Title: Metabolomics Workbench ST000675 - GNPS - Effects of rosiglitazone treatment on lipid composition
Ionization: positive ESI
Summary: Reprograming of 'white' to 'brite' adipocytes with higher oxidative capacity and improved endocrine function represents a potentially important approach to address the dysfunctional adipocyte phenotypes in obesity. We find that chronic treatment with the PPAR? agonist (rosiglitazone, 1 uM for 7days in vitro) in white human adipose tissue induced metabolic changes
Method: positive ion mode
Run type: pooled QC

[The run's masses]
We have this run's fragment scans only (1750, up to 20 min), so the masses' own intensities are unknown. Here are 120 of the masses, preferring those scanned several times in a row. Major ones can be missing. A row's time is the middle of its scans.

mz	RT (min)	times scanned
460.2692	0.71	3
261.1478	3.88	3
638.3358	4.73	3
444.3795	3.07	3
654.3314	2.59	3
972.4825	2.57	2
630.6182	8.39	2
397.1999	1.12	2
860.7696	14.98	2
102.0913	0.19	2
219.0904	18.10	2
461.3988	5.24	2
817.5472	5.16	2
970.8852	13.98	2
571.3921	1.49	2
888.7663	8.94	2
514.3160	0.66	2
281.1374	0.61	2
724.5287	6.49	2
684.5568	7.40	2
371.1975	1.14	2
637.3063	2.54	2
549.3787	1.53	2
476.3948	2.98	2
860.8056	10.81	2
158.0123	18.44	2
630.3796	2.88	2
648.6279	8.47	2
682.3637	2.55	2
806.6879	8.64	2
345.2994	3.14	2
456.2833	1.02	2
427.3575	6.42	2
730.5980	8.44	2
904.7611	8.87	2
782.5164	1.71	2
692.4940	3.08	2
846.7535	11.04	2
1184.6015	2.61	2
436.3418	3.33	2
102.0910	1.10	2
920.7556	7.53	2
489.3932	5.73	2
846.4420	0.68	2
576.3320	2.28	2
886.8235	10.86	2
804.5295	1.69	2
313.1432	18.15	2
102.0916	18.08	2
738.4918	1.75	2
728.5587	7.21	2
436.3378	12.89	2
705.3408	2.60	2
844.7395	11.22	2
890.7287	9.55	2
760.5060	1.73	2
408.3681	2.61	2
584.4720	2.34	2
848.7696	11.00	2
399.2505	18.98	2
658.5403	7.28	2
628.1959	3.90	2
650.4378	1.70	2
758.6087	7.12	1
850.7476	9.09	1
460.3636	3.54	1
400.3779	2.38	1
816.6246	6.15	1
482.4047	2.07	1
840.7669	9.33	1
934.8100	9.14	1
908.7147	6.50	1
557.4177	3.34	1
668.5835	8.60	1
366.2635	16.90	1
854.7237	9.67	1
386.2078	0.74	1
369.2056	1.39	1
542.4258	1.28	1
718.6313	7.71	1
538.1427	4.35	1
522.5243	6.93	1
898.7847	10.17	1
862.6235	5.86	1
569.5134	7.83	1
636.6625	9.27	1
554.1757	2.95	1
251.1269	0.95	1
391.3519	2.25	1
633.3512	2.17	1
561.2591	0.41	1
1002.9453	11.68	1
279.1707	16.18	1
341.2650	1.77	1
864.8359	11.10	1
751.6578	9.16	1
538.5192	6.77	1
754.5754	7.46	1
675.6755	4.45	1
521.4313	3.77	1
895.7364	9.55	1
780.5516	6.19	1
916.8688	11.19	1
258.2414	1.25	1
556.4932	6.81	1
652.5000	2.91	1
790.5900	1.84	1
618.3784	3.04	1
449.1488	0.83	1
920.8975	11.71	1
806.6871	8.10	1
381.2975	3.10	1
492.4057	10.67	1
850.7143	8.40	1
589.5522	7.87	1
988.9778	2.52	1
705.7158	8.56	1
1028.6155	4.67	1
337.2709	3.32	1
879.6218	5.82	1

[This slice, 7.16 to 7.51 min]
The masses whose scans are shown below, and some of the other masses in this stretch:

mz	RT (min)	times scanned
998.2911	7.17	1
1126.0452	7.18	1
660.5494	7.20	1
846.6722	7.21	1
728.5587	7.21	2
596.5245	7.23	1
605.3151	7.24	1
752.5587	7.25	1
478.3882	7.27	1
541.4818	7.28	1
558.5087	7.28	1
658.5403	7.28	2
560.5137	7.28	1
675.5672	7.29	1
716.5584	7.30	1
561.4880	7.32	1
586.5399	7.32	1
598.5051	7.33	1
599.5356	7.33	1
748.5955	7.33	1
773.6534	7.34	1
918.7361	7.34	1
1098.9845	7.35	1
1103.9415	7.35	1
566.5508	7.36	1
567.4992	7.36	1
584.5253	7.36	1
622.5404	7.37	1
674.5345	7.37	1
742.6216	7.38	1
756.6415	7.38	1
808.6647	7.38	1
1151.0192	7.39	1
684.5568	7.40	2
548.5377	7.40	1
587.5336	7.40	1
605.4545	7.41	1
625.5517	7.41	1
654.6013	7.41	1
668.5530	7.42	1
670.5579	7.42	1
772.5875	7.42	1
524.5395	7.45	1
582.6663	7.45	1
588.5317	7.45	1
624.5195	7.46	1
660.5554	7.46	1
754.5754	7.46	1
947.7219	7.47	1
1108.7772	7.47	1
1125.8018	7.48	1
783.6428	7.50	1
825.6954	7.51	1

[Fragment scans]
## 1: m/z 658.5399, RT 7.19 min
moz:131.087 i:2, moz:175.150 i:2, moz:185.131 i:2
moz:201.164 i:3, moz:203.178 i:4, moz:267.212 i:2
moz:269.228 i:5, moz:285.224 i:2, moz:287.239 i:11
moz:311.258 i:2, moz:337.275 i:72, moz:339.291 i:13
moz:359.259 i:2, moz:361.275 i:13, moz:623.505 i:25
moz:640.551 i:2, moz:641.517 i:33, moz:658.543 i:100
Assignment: Fragments are those of a diacylglycerol. Mass fits DG 18:2_20:4, C41H68O5, as [M+NH4]+.
Fragment ions:
  m/z 658.543 C41H72NO5+ precursor
  m/z 641.517 C41H69O5+ (loss of NH3)
  m/z 623.505 C41H67O4+ (loss of H2O + NH3)
  m/z 361.275 C23H37O3+
  m/z 339.291 C21H39O3+
  m/z 337.275 C21H37O3+
  m/z 287.239 C20H31O+
  m/z 269.228 C20H29+

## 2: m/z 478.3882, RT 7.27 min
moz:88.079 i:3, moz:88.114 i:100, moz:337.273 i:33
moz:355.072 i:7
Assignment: Best ion formula, uncertain: C29H52NO4+.

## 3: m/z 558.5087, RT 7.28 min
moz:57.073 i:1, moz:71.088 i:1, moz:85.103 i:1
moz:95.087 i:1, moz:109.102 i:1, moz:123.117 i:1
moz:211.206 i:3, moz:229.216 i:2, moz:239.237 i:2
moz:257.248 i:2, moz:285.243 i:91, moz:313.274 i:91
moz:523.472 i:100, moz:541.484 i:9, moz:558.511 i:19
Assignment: diacylglycerol; DG 14:0_16:0; C33H64O5; [M+NH4]+.
Fragment ions:
  m/z 558.511 C33H68NO5+ precursor
  m/z 541.484 C33H65O5+ (loss of NH3)
  m/z 523.472 C33H63O4+ (loss of H2O + NH3)
  m/z 313.274 C19H37O3+
  m/z 285.243 C17H33O3+

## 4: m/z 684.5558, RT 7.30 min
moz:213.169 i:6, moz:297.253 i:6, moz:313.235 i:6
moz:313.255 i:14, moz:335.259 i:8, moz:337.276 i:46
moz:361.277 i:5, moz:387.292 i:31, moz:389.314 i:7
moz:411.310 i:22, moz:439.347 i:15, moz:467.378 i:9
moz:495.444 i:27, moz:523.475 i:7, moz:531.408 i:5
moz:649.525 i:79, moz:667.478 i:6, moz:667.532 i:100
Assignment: The ion is C43H74NO5+. Class: Glycerolipids.
Fragment ions:
  m/z 667.532 C43H71O5+ (loss of NH3)
  m/z 531.408 C33H55O5+
  m/z 523.475 C33H63O4+
  m/z 439.347 C29H45NO2+•
  m/z 411.310 C24H43O5+
  m/z 387.292 C25H39O3+
  m/z 337.276 C21H37O3+
  m/z 335.259 C21H35O3+

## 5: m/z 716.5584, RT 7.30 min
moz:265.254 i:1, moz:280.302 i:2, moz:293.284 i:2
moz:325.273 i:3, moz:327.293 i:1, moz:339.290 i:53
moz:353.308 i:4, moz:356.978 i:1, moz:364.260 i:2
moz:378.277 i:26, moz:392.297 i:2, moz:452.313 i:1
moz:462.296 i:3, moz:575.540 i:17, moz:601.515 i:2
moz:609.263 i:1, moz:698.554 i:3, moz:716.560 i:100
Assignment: Ion C40H79NO7P+, likely [M+H]+ of C40H78NO7P; structure open. Class: Glycerophospholipids.
Fragment ions:
  m/z 716.560 C40H79NO7P+ precursor
  m/z 698.554 C40H77NO6P+ (loss of H2O)
  m/z 575.540 C38H71O3+
  m/z 378.277 C19H41NO4P+
  m/z 353.308 C22H41O3+
  m/z 339.290 C21H39O3+
  m/z 325.273 C20H37O3+
  m/z 293.284 C20H37O+

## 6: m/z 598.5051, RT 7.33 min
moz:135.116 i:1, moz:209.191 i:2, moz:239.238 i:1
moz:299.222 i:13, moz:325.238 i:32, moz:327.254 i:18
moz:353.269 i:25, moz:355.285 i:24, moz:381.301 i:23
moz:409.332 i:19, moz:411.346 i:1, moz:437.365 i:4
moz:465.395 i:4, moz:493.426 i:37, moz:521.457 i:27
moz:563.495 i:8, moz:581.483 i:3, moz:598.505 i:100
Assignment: The ion is C35H68NO6+. Class: Glycerolipids.
Fragment ions:
  m/z 598.505 C35H68NO6+ precursor
  m/z 563.495 C35H65NO4+•
  m/z 521.457 C33H61O4+ (loss of C2H7NO2)
  m/z 493.426 C31H57O4+
  m/z 465.395 C29H53O4+
  m/z 437.365 C27H49O4+
  m/z 409.332 C25H45O4+
  m/z 381.301 C23H41O4+
  m/z 355.285 C21H39O4+
  m/z 353.269 C21H37O4+
  m/z 327.254 C19H35O4+
  m/z 325.238 C19H33O4+
  m/z 299.222 C17H31O4+
  m/z 209.191 C14H25O+

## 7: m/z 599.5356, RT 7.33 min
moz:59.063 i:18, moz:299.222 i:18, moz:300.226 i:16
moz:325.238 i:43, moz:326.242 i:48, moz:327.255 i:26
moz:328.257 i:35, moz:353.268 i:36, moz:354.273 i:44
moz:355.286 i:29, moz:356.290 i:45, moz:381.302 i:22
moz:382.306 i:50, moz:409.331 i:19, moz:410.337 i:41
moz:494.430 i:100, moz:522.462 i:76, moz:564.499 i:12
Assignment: The ion is C35H71N2O5+. Another ion of the same compound would help confirm this.

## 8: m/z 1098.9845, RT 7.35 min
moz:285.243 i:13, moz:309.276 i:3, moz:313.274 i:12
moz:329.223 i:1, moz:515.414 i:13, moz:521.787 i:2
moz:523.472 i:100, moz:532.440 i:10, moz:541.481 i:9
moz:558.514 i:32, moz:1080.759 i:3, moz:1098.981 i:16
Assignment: Comes out with scan 3, and the two masses fit one molecule, C33H64O5, as [M+NH4]+ there and [2M+NH4]+ here. That would make the ion C66H132NO10+.

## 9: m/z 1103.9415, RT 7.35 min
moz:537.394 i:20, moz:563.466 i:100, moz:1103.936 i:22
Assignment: Appears at about the same time as scan 3, and the two masses fit one molecule, C33H64O5, as [M+NH4]+ there and [2M+Na]+ here. So this ion is probably C66H128NaO10+.

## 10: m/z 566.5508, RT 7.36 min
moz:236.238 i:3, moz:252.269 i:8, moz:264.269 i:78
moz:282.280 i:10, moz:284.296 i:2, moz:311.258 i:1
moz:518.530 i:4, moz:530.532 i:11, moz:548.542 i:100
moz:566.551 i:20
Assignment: The fragments point to ceramide: Cer 18:1;O2/18:0, C36H71NO3, [M+H]+. Double-bond positions are not determined.
Fragment ions:
  m/z 566.551 C36H72NO3+ precursor
  m/z 548.542 C36H70NO2+ (loss of H2O)
  m/z 530.532 C36H68NO+ (loss of 2 H2O)
  m/z 282.280 C18H36NO+
  m/z 264.269 C18H34N+
  m/z 252.269 C17H34N+

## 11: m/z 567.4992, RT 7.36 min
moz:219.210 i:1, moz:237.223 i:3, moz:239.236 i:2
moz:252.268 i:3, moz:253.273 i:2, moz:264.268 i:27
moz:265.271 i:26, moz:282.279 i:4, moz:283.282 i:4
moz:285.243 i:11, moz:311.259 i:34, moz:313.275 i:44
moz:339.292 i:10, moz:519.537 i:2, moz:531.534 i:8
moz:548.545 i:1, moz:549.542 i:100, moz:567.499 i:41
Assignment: The ion is C35H67O5+. Some main peaks are unassigned, so the spectrum may be mixed.

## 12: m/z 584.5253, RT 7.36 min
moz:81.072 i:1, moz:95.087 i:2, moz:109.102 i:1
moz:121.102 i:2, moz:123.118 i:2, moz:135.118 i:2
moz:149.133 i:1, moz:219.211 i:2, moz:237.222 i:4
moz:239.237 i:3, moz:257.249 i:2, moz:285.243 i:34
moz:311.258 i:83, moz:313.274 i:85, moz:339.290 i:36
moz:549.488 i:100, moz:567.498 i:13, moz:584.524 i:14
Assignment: Fragments are those of a diacylglycerol. Mass fits DG 32:1, C35H66O5, as [M+NH4]+. Sum composition; the individual chains are not resolved.
Fragment ions:
  m/z 584.524 C35H70NO5+ precursor
  m/z 567.498 C35H67O5+ (loss of NH3)
  m/z 549.488 C35H65O4+ (loss of H2O + NH3)
  m/z 339.290 C21H39O3+
  m/z 313.274 C19H37O3+
  m/z 311.258 C19H35O3+
  m/z 285.243 C17H33O3+

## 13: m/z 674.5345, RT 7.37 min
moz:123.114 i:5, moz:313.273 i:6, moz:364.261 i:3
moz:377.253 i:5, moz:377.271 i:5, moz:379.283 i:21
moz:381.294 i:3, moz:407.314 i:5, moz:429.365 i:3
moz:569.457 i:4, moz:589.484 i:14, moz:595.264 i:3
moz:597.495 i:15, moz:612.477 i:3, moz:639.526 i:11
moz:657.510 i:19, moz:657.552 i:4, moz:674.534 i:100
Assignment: Best ion formula, uncertain: C41H72NO6+. A better scan would help confirm this.
Fragment ions:
  m/z 674.534 C41H72NO6+ precursor
  m/z 657.510 C41H69O6+ (loss of NH3)
  m/z 639.526 C41H69NO4+•
  m/z 612.477 C39H64O5+•
  m/z 589.484 C37H65O5+ (loss of C4H7NO)
  m/z 569.457 C37H61O4+
  m/z 407.314 C25H43O4+
  m/z 377.271 C23H37O4+
  m/z 364.261 C22H36O4+•
  m/z 313.273 C19H37O3+

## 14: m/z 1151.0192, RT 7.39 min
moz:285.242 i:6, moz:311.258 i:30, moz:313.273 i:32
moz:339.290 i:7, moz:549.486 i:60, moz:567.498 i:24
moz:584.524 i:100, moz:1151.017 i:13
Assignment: Appears at about the same time as scan 12, and the two masses fit one molecule, C35H66O5, as [M+NH4]+ there and [2M+NH4]+ here. That would make the ion C70H136NO10+.

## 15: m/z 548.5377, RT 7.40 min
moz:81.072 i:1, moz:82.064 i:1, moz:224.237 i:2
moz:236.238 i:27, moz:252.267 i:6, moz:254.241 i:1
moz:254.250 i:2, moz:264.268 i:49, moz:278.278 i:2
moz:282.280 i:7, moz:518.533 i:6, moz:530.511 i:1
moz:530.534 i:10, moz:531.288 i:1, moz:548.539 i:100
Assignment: Elutes with scan 10, and together they fit one molecule, C36H71NO3, as [M+H]+ there and [M+H-H2O]+ here. The ion is then C36H70NO2+.
Fragment ions:
  m/z 548.539 C36H70NO2+ precursor
  m/z 530.534 C36H68NO+ (loss of H2O)
  m/z 518.533 C35H68NO+ (loss of CH2O)
  m/z 282.280 C18H36NO+
  m/z 264.268 C18H34N+
  m/z 236.238 C16H30N+
  m/z 224.237 C15H30N+

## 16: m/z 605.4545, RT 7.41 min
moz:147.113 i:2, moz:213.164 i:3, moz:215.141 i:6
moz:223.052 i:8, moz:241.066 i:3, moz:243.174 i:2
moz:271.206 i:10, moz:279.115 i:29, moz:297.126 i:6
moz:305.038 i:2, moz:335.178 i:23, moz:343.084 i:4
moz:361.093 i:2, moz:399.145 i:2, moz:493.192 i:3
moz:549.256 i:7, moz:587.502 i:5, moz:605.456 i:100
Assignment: Appears at about the same time as scan 12, and together they fit one molecule, C35H66O5, as [M+NH4]+ there and [M+K]+ here. So this ion is probably C35H66KO5+.
Fragment ions:
  m/z 605.456 C35H66KO5+ precursor
  m/z 297.126 C17H22KO2+
  m/z 279.115 C17H20KO+
  m/z 271.206 C19H27O+
  m/z 243.174 C17H23O+
  m/z 223.052 C13H12KO+
  m/z 213.164 C16H21+

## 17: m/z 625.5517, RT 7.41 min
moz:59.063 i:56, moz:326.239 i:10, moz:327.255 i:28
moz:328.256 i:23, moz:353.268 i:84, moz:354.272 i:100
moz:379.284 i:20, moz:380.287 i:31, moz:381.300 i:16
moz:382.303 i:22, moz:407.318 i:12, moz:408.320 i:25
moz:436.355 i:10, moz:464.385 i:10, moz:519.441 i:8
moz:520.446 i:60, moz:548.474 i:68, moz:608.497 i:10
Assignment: The ion is C37H73N2O5+. Another ion of the same compound would help confirm this.

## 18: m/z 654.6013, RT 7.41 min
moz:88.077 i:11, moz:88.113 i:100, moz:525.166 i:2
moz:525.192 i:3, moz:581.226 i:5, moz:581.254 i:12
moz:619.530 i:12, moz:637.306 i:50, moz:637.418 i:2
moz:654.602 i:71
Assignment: Best ion formula, uncertain: C40H80NO5+.

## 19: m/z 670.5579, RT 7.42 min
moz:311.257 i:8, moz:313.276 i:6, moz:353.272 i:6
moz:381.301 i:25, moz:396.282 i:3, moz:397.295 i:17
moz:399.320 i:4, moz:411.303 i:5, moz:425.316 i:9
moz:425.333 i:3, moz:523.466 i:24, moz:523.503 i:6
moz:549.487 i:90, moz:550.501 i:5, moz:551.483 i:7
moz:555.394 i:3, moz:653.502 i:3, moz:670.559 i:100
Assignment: Best ion formula, uncertain: C39H76NO7+.
Fragment ions:
  m/z 670.559 C39H76NO7+ precursor
  m/z 551.483 C38H63O2+
  m/z 550.501 C38H64NO+
  m/z 549.487 C35H65O4+
  m/z 425.316 C24H43NO5+•
  m/z 397.295 C23H41O5+
  m/z 381.301 C23H41O4+
  m/z 313.276 C19H37O3+
  m/z 311.257 C19H35O3+

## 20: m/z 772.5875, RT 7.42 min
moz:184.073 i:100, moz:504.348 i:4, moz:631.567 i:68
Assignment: Best ion formula, uncertain: C43H83NO8P+. Class: Glycerophospholipids.
Fragment ions:
  m/z 631.567 C41H75O4+
  m/z 184.073 C5H15NO4P+

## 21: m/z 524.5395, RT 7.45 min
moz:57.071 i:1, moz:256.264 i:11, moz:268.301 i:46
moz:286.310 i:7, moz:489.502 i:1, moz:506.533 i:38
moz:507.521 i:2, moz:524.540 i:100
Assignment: The ion is C34H70NO2+.
Fragment ions:
  m/z 524.540 C34H70NO2+ precursor
  m/z 506.533 C34H68NO+ (loss of H2O)
  m/z 286.310 C18H40NO+
  m/z 268.301 C18H38N+
  m/z 256.264 C16H34NO+

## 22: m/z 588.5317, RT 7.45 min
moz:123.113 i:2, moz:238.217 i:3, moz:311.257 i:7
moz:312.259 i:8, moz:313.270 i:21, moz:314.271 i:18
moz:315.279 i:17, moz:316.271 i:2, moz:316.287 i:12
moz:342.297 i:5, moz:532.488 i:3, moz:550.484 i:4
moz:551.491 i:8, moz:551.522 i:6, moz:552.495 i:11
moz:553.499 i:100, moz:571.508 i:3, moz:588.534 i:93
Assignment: Best ion formula, uncertain: C38H70NO3+.
Chance of each structure for C38H66O3 [M+NH4]+:
  29% CCCCCCCCCCCCCCOC(=O)CCC(C)C1CCC2C3CC=C4CC(O)CCC4(C)C3CCC12C
  3% C=CCCCCCCCCC(=O)OCC(C)CCCC(C)C1CCC2C3CCC4CC(O)CCC4(C)C3CCC12C
  68% something else
Fragment ions:
  m/z 588.534 C38H70NO3+ precursor
  m/z 553.499 C38H65O2+ (loss of H2O + NH3)
  m/z 552.495 C38H64O2+•
  m/z 316.287 C18H38NO3+
  m/z 314.271 C18H36NO3+

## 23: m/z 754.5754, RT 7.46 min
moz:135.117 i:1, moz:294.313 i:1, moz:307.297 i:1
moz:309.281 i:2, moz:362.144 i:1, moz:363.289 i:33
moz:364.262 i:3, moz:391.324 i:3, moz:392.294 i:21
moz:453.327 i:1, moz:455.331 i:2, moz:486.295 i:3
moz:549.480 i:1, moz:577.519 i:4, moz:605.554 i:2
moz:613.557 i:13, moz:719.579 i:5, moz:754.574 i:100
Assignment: Tentatively the lipid PE O-38:4 (C43H80NO7P, [M+H]+).
Fragment ions:
  m/z 754.574 C43H81NO7P+ precursor
  m/z 613.557 C41H73O3+
  m/z 577.519 C37H69O4+
  m/z 455.331 C26H48O4P+
  m/z 364.262 C18H39NO4P+
  m/z 363.289 C23H39O3+
  m/z 309.281 C20H37O2+

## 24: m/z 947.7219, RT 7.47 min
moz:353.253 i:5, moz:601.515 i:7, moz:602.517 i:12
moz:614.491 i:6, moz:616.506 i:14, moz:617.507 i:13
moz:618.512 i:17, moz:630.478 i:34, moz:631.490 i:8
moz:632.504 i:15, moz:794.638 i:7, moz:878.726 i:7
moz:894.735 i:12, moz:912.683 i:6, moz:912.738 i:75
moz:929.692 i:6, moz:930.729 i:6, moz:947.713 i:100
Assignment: The ion is C52H100NO13+. What was isolated is the M+1 isotope of that ion.

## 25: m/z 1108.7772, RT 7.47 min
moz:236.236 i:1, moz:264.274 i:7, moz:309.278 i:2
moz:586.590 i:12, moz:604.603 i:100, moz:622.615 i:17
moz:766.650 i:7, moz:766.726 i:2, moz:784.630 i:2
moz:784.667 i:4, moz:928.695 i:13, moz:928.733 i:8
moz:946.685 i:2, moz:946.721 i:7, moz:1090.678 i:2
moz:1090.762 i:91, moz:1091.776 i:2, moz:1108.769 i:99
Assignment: Best ion formula, uncertain: C58H110NO18+. A better scan would help confirm this.
Fragment ions:
  m/z 1108.769 C58H110NO18+ precursor
  m/z 1090.762 C58H108NO17+ (loss of H2O)
  m/z 946.721 C52H100NO13+
  m/z 928.733 C49H102NO14+
  m/z 622.615 C40H80NO3+

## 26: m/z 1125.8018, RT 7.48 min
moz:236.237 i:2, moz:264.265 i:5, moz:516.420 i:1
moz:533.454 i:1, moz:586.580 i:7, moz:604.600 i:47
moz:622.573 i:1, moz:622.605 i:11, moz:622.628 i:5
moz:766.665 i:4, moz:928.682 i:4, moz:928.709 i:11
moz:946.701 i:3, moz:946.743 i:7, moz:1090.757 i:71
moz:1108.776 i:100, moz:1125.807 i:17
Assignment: Ion C58H113N2O18+, likely [M+NH4]+ of C58H109NO18; structure open. Class: Sphingolipids.
Chance of each structure for C58H109NO18 [M+NH4]+:
  7% CCCCCCCCCCCCCC=CC(O)C(COC1OC(CO)C(OC2OC(CO)C(OC3OC(CO)C(O)C(O)C3O)C(O)C2O)C(O)C1O)NC(=O)CCCCCCCCCCCCCCCCCCCCC
  6% iGb3Cer d18:0/22:1, CCCCCCCCC=CCCCCCCCCCCCC(=O)NC(COC1OC(CO)C(OC2OC(CO)C(O)C(OC3OC(CO)C(O)C(O)C3O)C2O)C(O)C1O)C(O)CCCCCCCCCCCCCCC
  3% CCCCCCCCCCCCCC=CC(O)C(COC1OC(COC2OC(CO)C(OC3OC(CO)C(O)C(O)C3O)C(O)C2O)C(O)C(O)C1O)NC(=O)CCCCCCCCCCCCCCCCCCCCC
  84% something else
Fragment ions:
  m/z 1125.807 C58H113N2O18+ precursor
  m/z 1108.776 C58H110NO18+ (loss of NH3)
  m/z 1090.757 C58H108NO17+ (loss of H2O + NH3)
  m/z 928.709 C52H98NO12+

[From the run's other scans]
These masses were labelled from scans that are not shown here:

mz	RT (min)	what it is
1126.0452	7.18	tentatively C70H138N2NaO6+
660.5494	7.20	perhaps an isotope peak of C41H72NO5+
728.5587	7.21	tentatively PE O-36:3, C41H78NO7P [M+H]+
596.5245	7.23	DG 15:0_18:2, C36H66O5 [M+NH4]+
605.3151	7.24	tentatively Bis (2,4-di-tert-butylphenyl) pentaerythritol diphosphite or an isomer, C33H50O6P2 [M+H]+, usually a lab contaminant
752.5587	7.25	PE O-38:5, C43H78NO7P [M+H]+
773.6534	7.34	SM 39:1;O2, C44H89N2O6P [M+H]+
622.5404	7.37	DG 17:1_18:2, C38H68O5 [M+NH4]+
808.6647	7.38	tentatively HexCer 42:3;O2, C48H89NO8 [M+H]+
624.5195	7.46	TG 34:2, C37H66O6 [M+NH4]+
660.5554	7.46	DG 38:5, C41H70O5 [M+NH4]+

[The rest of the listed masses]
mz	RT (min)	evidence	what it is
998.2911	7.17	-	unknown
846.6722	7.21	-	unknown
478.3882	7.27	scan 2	tentatively C29H52NO4+
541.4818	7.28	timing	probably [M+H]+ of the molecule that gives 558.5087 (DG 14:0_16:0)
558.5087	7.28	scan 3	DG 14:0_16:0, C33H64O5 [M+NH4]+
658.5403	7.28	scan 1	DG 18:2_20:4, C41H68O5 [M+NH4]+
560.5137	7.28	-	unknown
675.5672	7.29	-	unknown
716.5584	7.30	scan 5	probably C40H78NO7P [M+H]+
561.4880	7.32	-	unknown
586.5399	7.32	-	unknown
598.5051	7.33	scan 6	C35H68NO6+
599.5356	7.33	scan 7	probably C35H71N2O5+
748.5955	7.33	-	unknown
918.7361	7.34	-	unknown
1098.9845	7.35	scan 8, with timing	probably [2M+NH4]+ of the molecule that gives 558.5087 (DG 14:0_16:0)
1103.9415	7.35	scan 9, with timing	probably [2M+Na]+ of the molecule that gives 558.5087 (DG 14:0_16:0)
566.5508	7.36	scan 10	Cer 18:1;O2/18:0, C36H71NO3 [M+H]+
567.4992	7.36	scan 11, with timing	probably [M+H]+ of the molecule that gives 584.5253 (DG 32:1)
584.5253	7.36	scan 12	DG 32:1, C35H66O5 [M+NH4]+
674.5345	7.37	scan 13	tentatively C41H72NO6+
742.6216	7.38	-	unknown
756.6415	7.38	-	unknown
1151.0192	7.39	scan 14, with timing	probably [2M+NH4]+ of the molecule that gives 584.5253 (DG 32:1)
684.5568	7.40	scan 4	C43H74NO5+
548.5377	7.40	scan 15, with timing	probably [M+H-H2O]+ of the molecule that gives 566.5508 (Cer 18:1;O2/18:0)
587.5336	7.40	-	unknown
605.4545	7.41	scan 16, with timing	probably [M+K]+ of the molecule that gives 584.5253 (DG 32:1)
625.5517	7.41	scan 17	probably C37H73N2O5+
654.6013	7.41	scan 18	tentatively C40H80NO5+
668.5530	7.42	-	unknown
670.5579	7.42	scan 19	tentatively C39H76NO7+
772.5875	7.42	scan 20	tentatively C43H83NO8P+
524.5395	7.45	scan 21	C34H70NO2+
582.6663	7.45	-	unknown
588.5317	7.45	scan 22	tentatively C38H70NO3+
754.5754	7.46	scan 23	tentatively PE O-38:4, C43H80NO7P [M+H]+
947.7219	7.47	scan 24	perhaps an isotope peak of C52H100NO13+
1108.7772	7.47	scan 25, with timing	probably [M+H]+ of the molecule that gives 1125.8018 (C58H109NO18)
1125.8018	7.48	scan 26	probably C58H109NO18 [M+NH4]+
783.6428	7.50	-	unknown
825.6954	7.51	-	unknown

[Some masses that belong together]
- At 7.28 min, 4 masses probably come from one molecule, DG 14:0_16:0 (C33H64O5): 558.5087 [M+NH4]+, 541.4818 [M+H]+, 1103.9415 [2M+Na]+ and 1098.9845 [2M+NH4]+.
- At 7.36 min, 2 masses probably come from one molecule, Cer 18:1;O2/18:0 (C36H71NO3): 566.5508 [M+H]+ and 548.5377 [M+H-H2O]+.
- At 7.36 min, 4 masses probably come from one molecule, DG 32:1 (C35H66O5): 584.5253 [M+NH4]+, 567.4992 [M+H]+, 605.4545 [M+K]+ and 1151.0192 [2M+NH4]+.
- At 7.48 min, 2 masses probably come from one molecule, C58H109NO18: 1125.8018 [M+NH4]+ and 1108.7772 [M+H]+.